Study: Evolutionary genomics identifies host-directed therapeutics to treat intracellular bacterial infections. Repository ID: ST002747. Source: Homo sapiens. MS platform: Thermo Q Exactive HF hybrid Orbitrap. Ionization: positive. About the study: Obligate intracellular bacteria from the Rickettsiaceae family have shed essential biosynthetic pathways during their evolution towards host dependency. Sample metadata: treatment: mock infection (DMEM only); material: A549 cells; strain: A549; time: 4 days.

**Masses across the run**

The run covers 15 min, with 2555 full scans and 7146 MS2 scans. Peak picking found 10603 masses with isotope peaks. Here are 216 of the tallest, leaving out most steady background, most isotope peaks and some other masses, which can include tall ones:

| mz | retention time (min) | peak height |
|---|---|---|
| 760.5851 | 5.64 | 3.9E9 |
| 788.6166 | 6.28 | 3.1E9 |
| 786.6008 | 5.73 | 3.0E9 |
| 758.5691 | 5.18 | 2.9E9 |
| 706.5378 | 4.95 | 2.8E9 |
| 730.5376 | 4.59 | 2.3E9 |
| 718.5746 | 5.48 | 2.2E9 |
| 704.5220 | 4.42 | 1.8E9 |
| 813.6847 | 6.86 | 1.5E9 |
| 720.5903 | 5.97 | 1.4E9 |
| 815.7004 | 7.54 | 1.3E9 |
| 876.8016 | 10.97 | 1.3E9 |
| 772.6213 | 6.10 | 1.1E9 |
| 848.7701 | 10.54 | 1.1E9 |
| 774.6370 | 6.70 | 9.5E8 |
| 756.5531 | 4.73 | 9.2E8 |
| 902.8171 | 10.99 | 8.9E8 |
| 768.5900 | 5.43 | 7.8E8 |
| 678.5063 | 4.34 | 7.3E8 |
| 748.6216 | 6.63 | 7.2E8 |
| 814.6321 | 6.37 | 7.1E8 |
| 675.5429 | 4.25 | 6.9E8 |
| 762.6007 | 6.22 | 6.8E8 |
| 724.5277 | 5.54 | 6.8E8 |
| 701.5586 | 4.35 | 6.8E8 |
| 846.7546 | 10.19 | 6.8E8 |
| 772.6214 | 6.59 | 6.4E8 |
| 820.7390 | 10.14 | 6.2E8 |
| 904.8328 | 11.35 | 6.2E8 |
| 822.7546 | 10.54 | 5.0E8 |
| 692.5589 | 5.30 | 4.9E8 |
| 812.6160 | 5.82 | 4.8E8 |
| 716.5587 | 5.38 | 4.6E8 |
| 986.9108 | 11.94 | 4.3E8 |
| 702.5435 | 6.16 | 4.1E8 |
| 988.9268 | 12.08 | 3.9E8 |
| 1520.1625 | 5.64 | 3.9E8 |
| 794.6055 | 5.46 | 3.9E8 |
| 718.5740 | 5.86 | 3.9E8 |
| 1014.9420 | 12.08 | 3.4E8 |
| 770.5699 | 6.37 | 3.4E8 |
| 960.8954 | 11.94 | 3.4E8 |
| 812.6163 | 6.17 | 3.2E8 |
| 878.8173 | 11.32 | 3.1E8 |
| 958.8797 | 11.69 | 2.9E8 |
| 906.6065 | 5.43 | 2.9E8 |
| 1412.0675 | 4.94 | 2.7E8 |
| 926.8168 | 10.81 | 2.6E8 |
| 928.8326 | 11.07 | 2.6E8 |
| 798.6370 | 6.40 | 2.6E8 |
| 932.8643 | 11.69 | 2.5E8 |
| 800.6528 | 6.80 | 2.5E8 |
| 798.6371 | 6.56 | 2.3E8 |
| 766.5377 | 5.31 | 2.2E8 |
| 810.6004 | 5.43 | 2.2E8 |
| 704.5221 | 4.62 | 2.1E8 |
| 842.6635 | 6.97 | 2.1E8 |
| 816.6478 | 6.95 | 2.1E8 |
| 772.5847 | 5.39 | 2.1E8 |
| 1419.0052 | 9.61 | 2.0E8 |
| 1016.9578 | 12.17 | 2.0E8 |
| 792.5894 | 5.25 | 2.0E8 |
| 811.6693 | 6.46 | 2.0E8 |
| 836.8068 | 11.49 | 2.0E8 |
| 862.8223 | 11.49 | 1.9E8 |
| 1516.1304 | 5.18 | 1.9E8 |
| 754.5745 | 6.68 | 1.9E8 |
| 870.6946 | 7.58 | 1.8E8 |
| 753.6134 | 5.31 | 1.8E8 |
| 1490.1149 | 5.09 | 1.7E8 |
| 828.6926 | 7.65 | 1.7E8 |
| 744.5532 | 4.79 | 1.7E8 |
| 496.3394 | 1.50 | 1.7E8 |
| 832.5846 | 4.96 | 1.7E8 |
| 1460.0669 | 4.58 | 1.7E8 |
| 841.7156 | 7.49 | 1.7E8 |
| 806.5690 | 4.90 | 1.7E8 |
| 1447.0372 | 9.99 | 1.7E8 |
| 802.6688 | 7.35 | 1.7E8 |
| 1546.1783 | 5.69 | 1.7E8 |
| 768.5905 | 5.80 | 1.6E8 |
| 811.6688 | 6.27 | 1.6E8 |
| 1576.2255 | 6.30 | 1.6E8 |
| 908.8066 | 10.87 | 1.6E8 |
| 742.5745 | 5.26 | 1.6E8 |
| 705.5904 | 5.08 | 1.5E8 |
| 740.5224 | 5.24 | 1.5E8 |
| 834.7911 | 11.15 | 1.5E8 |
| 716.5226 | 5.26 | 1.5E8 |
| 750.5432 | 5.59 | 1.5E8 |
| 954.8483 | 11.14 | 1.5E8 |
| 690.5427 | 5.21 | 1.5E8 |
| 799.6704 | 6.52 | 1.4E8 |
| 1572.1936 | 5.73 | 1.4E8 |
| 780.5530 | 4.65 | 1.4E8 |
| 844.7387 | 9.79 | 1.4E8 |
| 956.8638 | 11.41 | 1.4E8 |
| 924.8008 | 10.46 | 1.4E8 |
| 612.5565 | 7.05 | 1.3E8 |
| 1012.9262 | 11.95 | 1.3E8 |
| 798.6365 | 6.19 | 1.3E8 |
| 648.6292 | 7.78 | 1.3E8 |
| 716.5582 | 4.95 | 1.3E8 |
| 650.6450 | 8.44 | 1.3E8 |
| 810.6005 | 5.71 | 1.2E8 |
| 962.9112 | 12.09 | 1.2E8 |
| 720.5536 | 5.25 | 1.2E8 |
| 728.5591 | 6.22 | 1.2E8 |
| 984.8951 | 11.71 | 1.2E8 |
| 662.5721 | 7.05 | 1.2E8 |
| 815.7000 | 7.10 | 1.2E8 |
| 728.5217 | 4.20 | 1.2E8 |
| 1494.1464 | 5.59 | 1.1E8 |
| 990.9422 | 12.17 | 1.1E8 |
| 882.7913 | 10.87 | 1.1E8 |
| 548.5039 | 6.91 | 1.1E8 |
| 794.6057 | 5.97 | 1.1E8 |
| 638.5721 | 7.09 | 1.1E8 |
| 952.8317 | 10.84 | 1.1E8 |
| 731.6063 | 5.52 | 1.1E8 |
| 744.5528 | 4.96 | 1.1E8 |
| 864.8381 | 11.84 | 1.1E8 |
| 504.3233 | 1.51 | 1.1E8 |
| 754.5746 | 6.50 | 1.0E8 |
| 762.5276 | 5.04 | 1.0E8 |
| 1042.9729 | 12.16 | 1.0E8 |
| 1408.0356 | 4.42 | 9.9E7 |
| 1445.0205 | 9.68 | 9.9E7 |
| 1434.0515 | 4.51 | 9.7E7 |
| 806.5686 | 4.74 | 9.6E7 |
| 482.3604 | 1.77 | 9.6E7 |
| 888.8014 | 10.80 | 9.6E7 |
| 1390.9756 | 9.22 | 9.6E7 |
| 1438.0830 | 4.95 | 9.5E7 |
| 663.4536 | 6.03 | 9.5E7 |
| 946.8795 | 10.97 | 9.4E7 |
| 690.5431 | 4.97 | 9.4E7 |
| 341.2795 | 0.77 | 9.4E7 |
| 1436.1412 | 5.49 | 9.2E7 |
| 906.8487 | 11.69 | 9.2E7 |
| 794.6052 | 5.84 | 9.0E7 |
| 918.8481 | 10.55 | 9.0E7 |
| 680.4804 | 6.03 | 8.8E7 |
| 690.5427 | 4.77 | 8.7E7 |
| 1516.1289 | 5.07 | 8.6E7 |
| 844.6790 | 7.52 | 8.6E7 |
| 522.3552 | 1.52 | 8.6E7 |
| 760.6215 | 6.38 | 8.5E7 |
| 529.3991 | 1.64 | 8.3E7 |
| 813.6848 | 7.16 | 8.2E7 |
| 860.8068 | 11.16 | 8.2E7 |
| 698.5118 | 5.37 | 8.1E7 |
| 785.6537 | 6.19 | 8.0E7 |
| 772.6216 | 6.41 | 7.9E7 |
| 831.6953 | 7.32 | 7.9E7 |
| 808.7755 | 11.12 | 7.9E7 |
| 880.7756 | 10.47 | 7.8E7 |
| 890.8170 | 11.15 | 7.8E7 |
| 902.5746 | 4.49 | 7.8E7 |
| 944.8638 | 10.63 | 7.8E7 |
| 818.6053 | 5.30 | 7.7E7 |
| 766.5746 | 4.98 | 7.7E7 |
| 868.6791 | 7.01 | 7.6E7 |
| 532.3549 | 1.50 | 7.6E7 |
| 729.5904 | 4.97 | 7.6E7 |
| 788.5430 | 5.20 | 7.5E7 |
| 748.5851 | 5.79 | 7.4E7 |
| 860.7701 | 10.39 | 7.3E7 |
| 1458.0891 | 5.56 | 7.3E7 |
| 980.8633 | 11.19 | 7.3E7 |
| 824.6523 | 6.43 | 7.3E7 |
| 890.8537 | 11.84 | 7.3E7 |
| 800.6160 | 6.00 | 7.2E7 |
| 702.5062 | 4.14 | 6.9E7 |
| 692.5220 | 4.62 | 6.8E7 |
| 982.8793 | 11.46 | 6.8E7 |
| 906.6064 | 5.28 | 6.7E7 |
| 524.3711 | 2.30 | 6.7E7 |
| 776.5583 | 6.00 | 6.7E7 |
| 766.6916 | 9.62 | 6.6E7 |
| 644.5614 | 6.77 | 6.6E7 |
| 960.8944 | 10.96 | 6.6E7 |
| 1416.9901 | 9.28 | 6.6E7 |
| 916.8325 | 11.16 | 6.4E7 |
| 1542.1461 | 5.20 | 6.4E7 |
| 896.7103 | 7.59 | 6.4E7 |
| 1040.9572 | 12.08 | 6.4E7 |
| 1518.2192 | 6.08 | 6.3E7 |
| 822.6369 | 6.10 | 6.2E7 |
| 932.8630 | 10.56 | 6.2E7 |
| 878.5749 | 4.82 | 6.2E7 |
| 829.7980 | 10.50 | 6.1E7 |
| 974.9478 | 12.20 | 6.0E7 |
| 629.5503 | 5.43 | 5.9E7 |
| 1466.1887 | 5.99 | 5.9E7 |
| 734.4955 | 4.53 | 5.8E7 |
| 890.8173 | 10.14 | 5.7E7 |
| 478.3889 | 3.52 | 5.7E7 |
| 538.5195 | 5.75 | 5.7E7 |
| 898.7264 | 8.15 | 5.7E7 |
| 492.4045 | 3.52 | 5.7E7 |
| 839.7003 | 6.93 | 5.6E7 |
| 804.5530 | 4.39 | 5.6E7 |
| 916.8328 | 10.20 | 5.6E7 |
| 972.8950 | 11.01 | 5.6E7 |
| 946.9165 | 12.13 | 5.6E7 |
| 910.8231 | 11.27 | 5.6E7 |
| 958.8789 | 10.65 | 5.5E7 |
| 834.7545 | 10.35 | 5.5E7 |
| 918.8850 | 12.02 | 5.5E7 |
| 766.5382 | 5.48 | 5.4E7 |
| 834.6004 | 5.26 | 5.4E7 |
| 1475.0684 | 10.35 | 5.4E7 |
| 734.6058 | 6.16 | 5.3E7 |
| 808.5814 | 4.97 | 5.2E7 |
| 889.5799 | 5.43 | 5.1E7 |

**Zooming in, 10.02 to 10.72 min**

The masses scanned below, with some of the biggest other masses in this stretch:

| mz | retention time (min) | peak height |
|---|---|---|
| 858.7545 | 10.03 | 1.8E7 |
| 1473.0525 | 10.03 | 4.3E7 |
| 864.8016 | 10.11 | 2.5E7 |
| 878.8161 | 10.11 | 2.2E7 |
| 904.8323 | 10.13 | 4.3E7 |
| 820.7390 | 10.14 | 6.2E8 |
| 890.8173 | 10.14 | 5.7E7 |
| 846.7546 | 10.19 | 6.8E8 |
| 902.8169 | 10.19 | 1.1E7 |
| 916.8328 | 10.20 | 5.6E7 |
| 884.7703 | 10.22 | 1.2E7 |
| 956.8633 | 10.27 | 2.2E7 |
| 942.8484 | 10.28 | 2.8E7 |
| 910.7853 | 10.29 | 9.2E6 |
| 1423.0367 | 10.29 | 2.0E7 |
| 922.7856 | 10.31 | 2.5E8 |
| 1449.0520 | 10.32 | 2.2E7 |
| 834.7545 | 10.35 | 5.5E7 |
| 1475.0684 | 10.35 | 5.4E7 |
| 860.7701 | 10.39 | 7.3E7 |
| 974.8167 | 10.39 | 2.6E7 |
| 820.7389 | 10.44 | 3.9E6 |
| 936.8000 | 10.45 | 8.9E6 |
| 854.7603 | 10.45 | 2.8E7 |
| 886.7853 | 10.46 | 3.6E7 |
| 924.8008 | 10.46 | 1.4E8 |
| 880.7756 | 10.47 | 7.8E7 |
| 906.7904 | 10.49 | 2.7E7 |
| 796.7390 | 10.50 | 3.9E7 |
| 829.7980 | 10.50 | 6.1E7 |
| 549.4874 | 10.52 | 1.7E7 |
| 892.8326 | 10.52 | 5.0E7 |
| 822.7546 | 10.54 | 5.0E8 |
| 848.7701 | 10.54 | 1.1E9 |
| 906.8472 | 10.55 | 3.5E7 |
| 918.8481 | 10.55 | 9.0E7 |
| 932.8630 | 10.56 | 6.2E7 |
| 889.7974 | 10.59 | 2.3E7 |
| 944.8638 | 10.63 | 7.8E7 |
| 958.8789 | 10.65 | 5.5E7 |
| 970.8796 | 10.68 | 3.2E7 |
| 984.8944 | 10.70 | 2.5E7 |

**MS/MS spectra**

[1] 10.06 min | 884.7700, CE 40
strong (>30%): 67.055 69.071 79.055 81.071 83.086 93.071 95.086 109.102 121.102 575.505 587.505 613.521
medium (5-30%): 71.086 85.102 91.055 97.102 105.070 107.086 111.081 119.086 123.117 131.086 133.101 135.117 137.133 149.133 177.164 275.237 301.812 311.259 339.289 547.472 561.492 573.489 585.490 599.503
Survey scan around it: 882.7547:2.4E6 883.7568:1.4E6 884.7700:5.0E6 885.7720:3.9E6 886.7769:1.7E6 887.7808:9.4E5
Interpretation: [M+NH4]+ of TG 53:5, C56H98O6 (rule-based lipid annotation).
Peak formulas, by exact mass:
  67.055 C5H7+
  69.071 C5H9+
  71.086 C5H11+
  79.055 C6H7+
  81.071 C6H9+
  83.086 C6H11+
  85.102 C6H13+
  91.055 C7H7+
  93.071 C7H9+
  95.086 C7H11+
  97.102 C7H13+
  105.070 C8H9+
  107.086 C8H11+
  109.102 C8H13+
  111.081 C7H11O+
  119.086 C9H11+
  121.102 C9H13+
  123.117 C9H15+
  131.086 C10H11+
  133.101 C10H13+
  135.117 C10H15+
  137.133 C10H17+
  149.133 C11H17+
  561.492 C36H65O4+
  575.505 C37H67O4+
  585.490 C38H65O4+
  587.505 C38H67O4+
  613.521 C40H69O4+

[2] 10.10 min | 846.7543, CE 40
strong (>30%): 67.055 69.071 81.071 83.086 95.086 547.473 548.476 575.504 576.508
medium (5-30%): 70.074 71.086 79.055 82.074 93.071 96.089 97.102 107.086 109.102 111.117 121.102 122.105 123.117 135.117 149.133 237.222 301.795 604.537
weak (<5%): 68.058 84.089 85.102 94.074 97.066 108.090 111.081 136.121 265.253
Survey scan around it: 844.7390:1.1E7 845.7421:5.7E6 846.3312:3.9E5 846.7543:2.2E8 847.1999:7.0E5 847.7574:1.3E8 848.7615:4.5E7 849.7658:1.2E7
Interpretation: Level 3: TG 50:3 | C53H96O6 | [M+NH4]+.
Peak formulas, by exact mass:
  67.055 C5H7+
  69.071 C5H9+
  71.086 C5H11+
  79.055 C6H7+
  81.071 C6H9+
  83.086 C6H11+
  93.071 C7H9+
  95.086 C7H11+
  97.102 C7H13+
  107.086 C8H11+
  109.102 C8H13+
  111.117 C8H15+
  121.102 C9H13+
  123.117 C9H15+
  135.117 C10H15+
  149.133 C11H17+
  237.222 C16H29O+
  547.473 C35H63O4+

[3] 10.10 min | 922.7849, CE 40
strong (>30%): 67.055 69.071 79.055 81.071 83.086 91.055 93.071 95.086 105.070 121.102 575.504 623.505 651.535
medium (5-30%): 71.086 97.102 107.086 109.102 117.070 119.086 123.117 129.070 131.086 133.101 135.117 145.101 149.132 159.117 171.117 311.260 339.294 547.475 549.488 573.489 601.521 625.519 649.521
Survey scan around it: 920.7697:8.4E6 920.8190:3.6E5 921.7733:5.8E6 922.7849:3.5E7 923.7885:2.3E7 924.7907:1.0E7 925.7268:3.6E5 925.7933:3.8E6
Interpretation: Lipid: TG 56:7 (C59H100O6, [M+NH4]+). Only the total of carbons and double bonds is known.
Peak formulas, by exact mass:
  67.055 C5H7+
  69.071 C5H9+
  71.086 C5H11+
  79.055 C6H7+
  81.071 C6H9+
  83.086 C6H11+
  91.055 C7H7+
  93.071 C7H9+
  95.086 C7H11+
  97.102 C7H13+
  105.070 C8H9+
  107.086 C8H11+
  109.102 C8H13+
  117.070 C9H9+
  119.086 C9H11+
  121.102 C9H13+
  123.117 C9H15+
  129.070 C10H9+
  131.086 C10H11+
  133.101 C10H13+
  135.117 C10H15+
  145.101 C11H13+
  159.117 C12H15+
  171.117 C13H15+
  311.260 C19H35O3+
  339.294 C24H37N+•
  547.475 C35H63O4+
  573.489 C37H65O4+
  601.521 C39H69O4+
  623.505 C41H67O4+
  649.521 C43H69O4+

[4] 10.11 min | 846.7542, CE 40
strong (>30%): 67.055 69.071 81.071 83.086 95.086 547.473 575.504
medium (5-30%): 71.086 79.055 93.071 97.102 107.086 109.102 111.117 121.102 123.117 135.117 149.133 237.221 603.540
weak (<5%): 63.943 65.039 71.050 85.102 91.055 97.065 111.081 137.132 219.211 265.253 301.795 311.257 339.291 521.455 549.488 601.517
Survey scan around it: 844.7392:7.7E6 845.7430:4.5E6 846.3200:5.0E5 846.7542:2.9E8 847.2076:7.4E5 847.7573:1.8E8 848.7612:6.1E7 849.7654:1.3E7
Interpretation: Lipid: TG 50:3 (C53H96O6, [M+NH4]+).
Peak formulas, by exact mass:
  67.055 C5H7+
  69.071 C5H9+
  71.086 C5H11+
  79.055 C6H7+
  81.071 C6H9+
  83.086 C6H11+
  91.055 C7H7+
  93.071 C7H9+
  95.086 C7H11+
  97.102 C7H13+
  107.086 C8H11+
  109.102 C8H13+
  111.117 C8H15+
  121.102 C9H13+
  123.117 C9H15+
  135.117 C10H15+
  149.133 C11H17+
  603.540 C39H71O4+

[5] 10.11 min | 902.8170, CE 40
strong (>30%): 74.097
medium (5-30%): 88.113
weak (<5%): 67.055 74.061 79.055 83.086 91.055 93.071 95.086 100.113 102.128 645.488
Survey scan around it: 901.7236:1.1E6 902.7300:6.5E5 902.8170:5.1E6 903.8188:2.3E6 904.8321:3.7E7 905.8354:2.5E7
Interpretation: Ion formula C57H108NO6+; adduct and structure open. Class: Glycerolipids.

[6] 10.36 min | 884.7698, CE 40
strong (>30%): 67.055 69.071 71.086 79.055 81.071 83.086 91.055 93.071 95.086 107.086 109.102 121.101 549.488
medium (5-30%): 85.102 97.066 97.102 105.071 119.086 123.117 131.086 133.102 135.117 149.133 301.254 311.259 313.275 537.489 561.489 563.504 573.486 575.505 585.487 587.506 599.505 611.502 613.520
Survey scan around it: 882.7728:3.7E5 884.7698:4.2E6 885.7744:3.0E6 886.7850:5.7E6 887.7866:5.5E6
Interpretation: Tentative composition C56H102NO6+.
Peak formulas, by exact mass:
  67.055 C5H7+
  69.071 C5H9+
  71.086 C5H11+
  79.055 C6H7+
  81.071 C6H9+
  83.086 C6H11+
  85.102 C6H13+
  91.055 C7H7+
  93.071 C7H9+
  95.086 C7H11+
  97.066 C6H9O+
  97.102 C7H13+
  105.071 C8H9+
  107.086 C8H11+
  109.102 C8H13+
  119.086 C9H11+
  121.101 C9H13+
  123.117 C9H15+
  131.086 C10H11+
  133.102 C10H13+
  135.117 C10H15+
  149.133 C11H17+
  301.254 C21H33O+
  313.275 C19H37O3+
  561.489 C36H65O4+
  575.505 C37H67O4+
  587.506 C38H67O4+
  599.505 C39H67O4+

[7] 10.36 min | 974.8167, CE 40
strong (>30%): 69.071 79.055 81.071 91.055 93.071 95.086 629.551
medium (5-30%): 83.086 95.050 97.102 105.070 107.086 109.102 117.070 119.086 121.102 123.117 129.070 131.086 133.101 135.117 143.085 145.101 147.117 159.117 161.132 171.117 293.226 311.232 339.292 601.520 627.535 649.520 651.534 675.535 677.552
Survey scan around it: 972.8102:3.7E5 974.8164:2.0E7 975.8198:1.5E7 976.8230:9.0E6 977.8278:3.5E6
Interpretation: Lipid: TG 60:9 (C63H104O6, [M+NH4]+).
Peak formulas, by exact mass:
  69.071 C5H9+
  79.055 C6H7+
  81.071 C6H9+
  83.086 C6H11+
  91.055 C7H7+
  93.071 C7H9+
  95.050 C6H7O+
  95.086 C7H11+
  97.102 C7H13+
  105.070 C8H9+
  107.086 C8H11+
  109.102 C8H13+
  117.070 C9H9+
  119.086 C9H11+
  121.102 C9H13+
  123.117 C9H15+
  129.070 C10H9+
  131.086 C10H11+
  133.101 C10H13+
  135.117 C10H15+
  145.101 C11H13+
  147.117 C11H15+
  159.117 C12H15+
  161.132 C12H17+
  339.292 C21H39O3+
  601.520 C39H69O4+
  677.552 C45H73O4+

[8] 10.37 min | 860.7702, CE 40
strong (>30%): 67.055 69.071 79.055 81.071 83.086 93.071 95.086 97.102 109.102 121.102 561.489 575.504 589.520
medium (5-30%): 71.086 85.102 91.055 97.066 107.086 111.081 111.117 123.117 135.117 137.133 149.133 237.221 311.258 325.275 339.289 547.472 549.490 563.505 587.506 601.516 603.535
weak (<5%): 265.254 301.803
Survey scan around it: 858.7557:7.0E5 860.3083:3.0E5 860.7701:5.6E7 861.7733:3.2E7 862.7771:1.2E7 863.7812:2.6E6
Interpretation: [M+NH4]+ of TG 51:3, C54H98O6 (rule-based lipid annotation).
Peak formulas, by exact mass:
  67.055 C5H7+
  69.071 C5H9+
  71.086 C5H11+
  79.055 C6H7+
  81.071 C6H9+
  83.086 C6H11+
  85.102 C6H13+
  91.055 C7H7+
  93.071 C7H9+
  95.086 C7H11+
  97.066 C6H9O+
  97.102 C7H13+
  107.086 C8H11+
  109.102 C8H13+
  111.081 C7H11O+
  111.117 C8H15+
  121.102 C9H13+
  123.117 C9H15+
  135.117 C10H15+
  137.133 C10H17+
  149.133 C11H17+
  265.254 C18H33O+
  325.275 C20H37O3+
  549.490 C35H65O4+
  563.505 C36H67O4+
  587.506 C38H67O4+

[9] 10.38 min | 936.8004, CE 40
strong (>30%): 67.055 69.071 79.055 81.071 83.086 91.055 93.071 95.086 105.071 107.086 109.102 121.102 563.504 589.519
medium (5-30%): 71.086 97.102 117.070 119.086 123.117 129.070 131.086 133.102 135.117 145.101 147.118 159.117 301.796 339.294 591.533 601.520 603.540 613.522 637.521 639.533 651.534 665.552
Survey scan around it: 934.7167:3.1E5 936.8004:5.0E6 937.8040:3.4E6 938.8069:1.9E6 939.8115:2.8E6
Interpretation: triacylglycerol; TG 57:7; C60H102O6; [M+NH4]+.
Peak formulas, by exact mass:
  67.055 C5H7+
  69.071 C5H9+
  71.086 C5H11+
  79.055 C6H7+
  81.071 C6H9+
  83.086 C6H11+
  91.055 C7H7+
  93.071 C7H9+
  95.086 C7H11+
  97.102 C7H13+
  105.071 C8H9+
  107.086 C8H11+
  109.102 C8H13+
  117.070 C9H9+
  119.086 C9H11+
  121.102 C9H13+
  123.117 C9H15+
  129.070 C10H9+
  131.086 C10H11+
  133.102 C10H13+
  135.117 C10H15+
  145.101 C11H13+
  147.118 C11H15+
  159.117 C12H15+
  339.294 C24H37N+•
  603.540 C39H71O4+
  613.522 C40H69O4+
  637.521 C42H69O4+

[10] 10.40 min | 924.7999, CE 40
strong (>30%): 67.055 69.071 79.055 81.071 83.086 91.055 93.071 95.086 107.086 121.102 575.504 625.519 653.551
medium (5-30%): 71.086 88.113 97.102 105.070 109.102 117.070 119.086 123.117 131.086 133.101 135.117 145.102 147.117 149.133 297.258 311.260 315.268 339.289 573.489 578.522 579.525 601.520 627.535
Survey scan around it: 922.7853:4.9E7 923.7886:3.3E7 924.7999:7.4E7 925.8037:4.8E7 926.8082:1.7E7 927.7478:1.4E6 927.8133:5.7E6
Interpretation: Lipid: TG 56:6 (C59H102O6, [M+NH4]+). Sum composition; the individual chains are not resolved.
Peak formulas, by exact mass:
  67.055 C5H7+
  69.071 C5H9+
  71.086 C5H11+
  79.055 C6H7+
  81.071 C6H9+
  83.086 C6H11+
  88.113 C5H14N+
  91.055 C7H7+
  93.071 C7H9+
  95.086 C7H11+
  97.102 C7H13+
  105.070 C8H9+
  107.086 C8H11+
  109.102 C8H13+
  117.070 C9H9+
  119.086 C9H11+
  121.102 C9H13+
  123.117 C9H15+
  131.086 C10H11+
  133.101 C10H13+
  135.117 C10H15+
  145.102 C11H13+
  147.117 C11H15+
  149.133 C11H17+
  311.260 C19H35O3+
  573.489 C37H65O4+

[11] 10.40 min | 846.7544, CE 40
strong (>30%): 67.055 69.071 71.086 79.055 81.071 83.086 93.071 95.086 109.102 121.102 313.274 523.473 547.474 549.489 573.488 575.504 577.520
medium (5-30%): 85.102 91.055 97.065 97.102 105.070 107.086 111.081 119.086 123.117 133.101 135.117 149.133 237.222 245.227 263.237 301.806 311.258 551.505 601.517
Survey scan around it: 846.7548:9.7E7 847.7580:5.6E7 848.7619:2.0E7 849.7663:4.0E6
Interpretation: Level 3: TG 50:3 | C53H96O6 | [M+NH4]+.
Peak formulas, by exact mass:
  67.055 C5H7+
  69.071 C5H9+
  71.086 C5H11+
  79.055 C6H7+
  81.071 C6H9+
  83.086 C6H11+
  85.102 C6H13+
  91.055 C7H7+
  93.071 C7H9+
  95.086 C7H11+
  97.065 C6H9O+
  97.102 C7H13+
  105.070 C8H9+
  107.086 C8H11+
  109.102 C8H13+
  111.081 C7H11O+
  119.086 C9H11+
  121.102 C9H13+
  123.117 C9H15+
  133.101 C10H13+
  135.117 C10H15+
  149.133 C11H17+
  245.227 C18H29+
  547.474 C35H63O4+
  551.505 C35H67O4+

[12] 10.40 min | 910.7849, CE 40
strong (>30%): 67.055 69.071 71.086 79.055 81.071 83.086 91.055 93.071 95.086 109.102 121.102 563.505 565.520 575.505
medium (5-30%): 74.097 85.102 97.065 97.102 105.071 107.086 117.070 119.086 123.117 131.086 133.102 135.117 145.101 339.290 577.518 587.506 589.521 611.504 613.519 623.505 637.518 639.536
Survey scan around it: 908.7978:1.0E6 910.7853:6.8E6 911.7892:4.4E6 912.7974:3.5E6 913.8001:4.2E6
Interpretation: Ion formula C58H104NO6+; adduct and structure open.
Peak formulas, by exact mass:
  67.055 C5H7+
  69.071 C5H9+
  71.086 C5H11+
  79.055 C6H7+
  81.071 C6H9+
  83.086 C6H11+
  85.102 C6H13+
  91.055 C7H7+
  93.071 C7H9+
  95.086 C7H11+
  97.065 C6H9O+
  97.102 C7H13+
  105.071 C8H9+
  107.086 C8H11+
  109.102 C8H13+
  117.070 C9H9+
  119.086 C9H11+
  121.102 C9H13+
  123.117 C9H15+
  131.086 C10H11+
  133.102 C10H13+
  135.117 C10H15+
  145.101 C11H13+
  339.290 C21H39O3+
  563.505 C36H67O4+
  587.506 C38H67O4+
  589.521 C38H69O4+
  623.505 C41H67O4+
  639.536 C42H71O4+

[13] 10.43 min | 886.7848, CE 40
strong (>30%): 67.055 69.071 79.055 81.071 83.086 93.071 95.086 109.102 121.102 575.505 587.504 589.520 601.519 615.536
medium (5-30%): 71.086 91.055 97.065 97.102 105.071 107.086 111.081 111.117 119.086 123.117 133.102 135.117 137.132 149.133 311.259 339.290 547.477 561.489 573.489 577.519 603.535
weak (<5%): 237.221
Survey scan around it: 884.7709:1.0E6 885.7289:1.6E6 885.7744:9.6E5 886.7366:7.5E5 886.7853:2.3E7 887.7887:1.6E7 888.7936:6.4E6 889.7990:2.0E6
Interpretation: Lipid: TG 53:4 (C56H100O6, [M+NH4]+). Sum composition; the individual chains are not resolved.
Peak formulas, by exact mass:
  67.055 C5H7+
  69.071 C5H9+
  71.086 C5H11+
  79.055 C6H7+
  81.071 C6H9+
  83.086 C6H11+
  91.055 C7H7+
  93.071 C7H9+
  95.086 C7H11+
  97.065 C6H9O+
  97.102 C7H13+
  105.071 C8H9+
  107.086 C8H11+
  109.102 C8H13+
  111.081 C7H11O+
  111.117 C8H15+
  119.086 C9H11+
  121.102 C9H13+
  123.117 C9H15+
  133.102 C10H13+
  135.117 C10H15+
  137.132 C10H17+
  149.133 C11H17+
  547.477 C35H63O4+
  575.505 C37H67O4+

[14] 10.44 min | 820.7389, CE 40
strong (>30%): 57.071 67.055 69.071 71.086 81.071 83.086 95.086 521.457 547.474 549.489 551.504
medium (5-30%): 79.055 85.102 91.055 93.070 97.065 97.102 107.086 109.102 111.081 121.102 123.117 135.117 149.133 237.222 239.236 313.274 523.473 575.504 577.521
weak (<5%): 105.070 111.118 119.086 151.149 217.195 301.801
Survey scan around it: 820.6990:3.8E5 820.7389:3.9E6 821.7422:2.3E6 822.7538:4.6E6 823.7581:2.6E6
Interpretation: Level 3: TG 48:2 | C51H94O6 | [M+NH4]+.
Peak formulas, by exact mass:
  57.071 C4H9+
  67.055 C5H7+
  69.071 C5H9+
  71.086 C5H11+
  79.055 C6H7+
  81.071 C6H9+
  83.086 C6H11+
  85.102 C6H13+
  91.055 C7H7+
  93.070 C7H9+
  95.086 C7H11+
  97.065 C6H9O+
  97.102 C7H13+
  107.086 C8H11+
  109.102 C8H13+
  111.081 C7H11O+
  111.118 C8H15+
  121.102 C9H13+
  123.117 C9H15+
  135.117 C10H15+
  149.133 C11H17+
  237.222 C16H29O+
  547.474 C35H63O4+
  549.489 C35H65O4+
  577.521 C37H69O4+

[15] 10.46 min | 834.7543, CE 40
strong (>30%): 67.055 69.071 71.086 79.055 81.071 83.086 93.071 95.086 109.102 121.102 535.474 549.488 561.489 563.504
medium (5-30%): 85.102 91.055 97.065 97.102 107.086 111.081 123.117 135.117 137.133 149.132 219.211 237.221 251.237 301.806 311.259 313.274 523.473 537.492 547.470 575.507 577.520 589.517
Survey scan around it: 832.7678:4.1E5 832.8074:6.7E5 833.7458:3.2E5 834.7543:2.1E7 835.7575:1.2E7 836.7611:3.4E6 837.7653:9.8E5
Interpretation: Lipid: TG 49:2 (C52H96O6, [M+NH4]+).
Peak formulas, by exact mass:
  67.055 C5H7+
  69.071 C5H9+
  71.086 C5H11+
  79.055 C6H7+
  81.071 C6H9+
  83.086 C6H11+
  85.102 C6H13+
  91.055 C7H7+
  93.071 C7H9+
  95.086 C7H11+
  97.065 C6H9O+
  97.102 C7H13+
  107.086 C8H11+
  109.102 C8H13+
  111.081 C7H11O+
  121.102 C9H13+
  123.117 C9H15+
  135.117 C10H15+
  137.133 C10H17+
  219.211 C16H27+
  535.474 C34H63O4+
  537.492 C34H65O4+
  575.507 C37H67O4+

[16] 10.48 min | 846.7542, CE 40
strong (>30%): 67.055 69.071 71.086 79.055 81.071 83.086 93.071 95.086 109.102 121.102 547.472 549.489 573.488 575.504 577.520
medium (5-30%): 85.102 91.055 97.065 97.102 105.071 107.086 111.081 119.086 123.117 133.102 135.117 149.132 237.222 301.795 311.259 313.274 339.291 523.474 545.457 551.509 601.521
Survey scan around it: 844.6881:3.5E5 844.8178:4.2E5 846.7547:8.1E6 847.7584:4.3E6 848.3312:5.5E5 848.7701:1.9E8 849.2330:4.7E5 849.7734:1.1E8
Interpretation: triacylglycerol; TG 50:3; C53H96O6; [M+NH4]+.
Peak formulas, by exact mass:
  67.055 C5H7+
  69.071 C5H9+
  71.086 C5H11+
  79.055 C6H7+
  81.071 C6H9+
  83.086 C6H11+
  85.102 C6H13+
  91.055 C7H7+
  93.071 C7H9+
  95.086 C7H11+
  97.065 C6H9O+
  97.102 C7H13+
  105.071 C8H9+
  107.086 C8H11+
  109.102 C8H13+
  111.081 C7H11O+
  119.086 C9H11+
  121.102 C9H13+
  123.117 C9H15+
  133.102 C10H13+
  135.117 C10H15+
  237.222 C16H29O+
  311.259 C19H35O3+
  339.291 C21H39O3+
  523.474 C33H63O4+
  601.521 C39H69O4+

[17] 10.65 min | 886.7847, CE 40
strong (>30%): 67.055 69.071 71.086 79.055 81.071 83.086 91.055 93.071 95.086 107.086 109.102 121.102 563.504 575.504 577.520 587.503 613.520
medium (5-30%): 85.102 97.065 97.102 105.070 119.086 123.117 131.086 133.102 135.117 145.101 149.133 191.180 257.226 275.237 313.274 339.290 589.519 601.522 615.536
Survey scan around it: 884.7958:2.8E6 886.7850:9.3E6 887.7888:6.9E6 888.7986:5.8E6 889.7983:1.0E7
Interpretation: Lipid: TG 53:4 (C56H100O6, [M+NH4]+).
Peak formulas, by exact mass:
  67.055 C5H7+
  69.071 C5H9+
  71.086 C5H11+
  79.055 C6H7+
  81.071 C6H9+
  83.086 C6H11+
  85.102 C6H13+
  91.055 C7H7+
  93.071 C7H9+
  95.086 C7H11+
  97.065 C6H9O+
  97.102 C7H13+
  105.070 C8H9+
  107.086 C8H11+
  109.102 C8H13+
  119.086 C9H11+
  121.102 C9H13+
  123.117 C9H15+
  131.086 C10H11+
  133.102 C10H13+
  135.117 C10H15+
  149.133 C11H17+
  339.290 C21H39O3+
  601.522 C39H69O4+

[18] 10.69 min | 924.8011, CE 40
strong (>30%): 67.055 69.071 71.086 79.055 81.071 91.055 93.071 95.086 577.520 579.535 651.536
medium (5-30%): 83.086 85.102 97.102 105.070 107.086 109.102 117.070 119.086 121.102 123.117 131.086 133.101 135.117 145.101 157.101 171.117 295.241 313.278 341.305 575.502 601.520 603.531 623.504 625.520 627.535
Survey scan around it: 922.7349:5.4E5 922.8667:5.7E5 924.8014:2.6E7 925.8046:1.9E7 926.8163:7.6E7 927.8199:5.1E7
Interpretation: Level 3: TG 56:6 | C59H102O6 | [M+NH4]+.
Peak formulas, by exact mass:
  67.055 C5H7+
  69.071 C5H9+
  71.086 C5H11+
  79.055 C6H7+
  81.071 C6H9+
  83.086 C6H11+
  85.102 C6H13+
  91.055 C7H7+
  93.071 C7H9+
  95.086 C7H11+
  97.102 C7H13+
  105.070 C8H9+
  107.086 C8H11+
  109.102 C8H13+
  117.070 C9H9+
  119.086 C9H11+
  121.102 C9H13+
  123.117 C9H15+
  131.086 C10H11+
  133.101 C10H13+
  135.117 C10H15+
  145.101 C11H13+
  157.101 C12H13+
  313.278 C22H35N+•

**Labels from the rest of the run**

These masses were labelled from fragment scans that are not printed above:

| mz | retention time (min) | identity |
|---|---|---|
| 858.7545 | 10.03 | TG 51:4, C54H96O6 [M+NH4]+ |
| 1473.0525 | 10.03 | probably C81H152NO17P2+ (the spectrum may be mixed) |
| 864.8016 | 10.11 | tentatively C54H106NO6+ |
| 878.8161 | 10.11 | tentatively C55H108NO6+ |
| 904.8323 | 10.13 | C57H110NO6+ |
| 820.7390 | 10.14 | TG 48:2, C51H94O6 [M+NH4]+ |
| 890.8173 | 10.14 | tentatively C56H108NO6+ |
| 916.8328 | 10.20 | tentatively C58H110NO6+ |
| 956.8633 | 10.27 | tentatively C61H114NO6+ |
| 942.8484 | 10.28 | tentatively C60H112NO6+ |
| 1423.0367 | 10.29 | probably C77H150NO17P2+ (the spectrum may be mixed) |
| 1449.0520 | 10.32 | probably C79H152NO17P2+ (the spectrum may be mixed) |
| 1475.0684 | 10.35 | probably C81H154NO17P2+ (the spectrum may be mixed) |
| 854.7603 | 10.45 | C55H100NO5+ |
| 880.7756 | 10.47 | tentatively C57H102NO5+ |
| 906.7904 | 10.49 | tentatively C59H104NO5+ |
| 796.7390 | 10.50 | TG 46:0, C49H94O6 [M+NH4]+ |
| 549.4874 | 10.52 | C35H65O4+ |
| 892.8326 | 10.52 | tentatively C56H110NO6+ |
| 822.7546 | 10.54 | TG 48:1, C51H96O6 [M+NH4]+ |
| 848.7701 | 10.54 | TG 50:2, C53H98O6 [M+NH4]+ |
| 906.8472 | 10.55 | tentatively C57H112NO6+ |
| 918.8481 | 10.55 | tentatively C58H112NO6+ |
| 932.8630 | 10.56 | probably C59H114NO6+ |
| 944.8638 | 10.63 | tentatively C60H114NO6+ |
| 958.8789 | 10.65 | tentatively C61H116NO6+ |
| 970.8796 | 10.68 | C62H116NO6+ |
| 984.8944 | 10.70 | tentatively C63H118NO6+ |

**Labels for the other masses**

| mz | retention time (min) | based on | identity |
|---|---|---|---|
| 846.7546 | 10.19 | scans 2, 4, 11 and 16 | TG 50:3, C53H96O6 [M+NH4]+ |
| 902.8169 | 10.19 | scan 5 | C57H108NO6+ |
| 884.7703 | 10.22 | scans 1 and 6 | TG 53:5, C56H98O6 [M+NH4]+ |
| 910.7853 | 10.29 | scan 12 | C58H104NO6+ |
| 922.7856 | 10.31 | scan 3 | TG 56:7, C59H100O6 [M+NH4]+ |
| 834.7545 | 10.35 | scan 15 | TG 49:2, C52H96O6 [M+NH4]+ |
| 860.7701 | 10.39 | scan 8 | TG 51:3, C54H98O6 [M+NH4]+ |
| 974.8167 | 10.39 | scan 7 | TG 60:9, C63H104O6 [M+NH4]+ |
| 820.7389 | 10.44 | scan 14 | TG 48:2, C51H94O6 [M+NH4]+ |
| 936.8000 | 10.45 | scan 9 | TG 57:7, C60H102O6 [M+NH4]+ |
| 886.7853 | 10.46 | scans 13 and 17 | TG 53:4, C56H100O6 [M+NH4]+ |
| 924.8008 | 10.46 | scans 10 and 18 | TG 56:6, C59H102O6 [M+NH4]+ |
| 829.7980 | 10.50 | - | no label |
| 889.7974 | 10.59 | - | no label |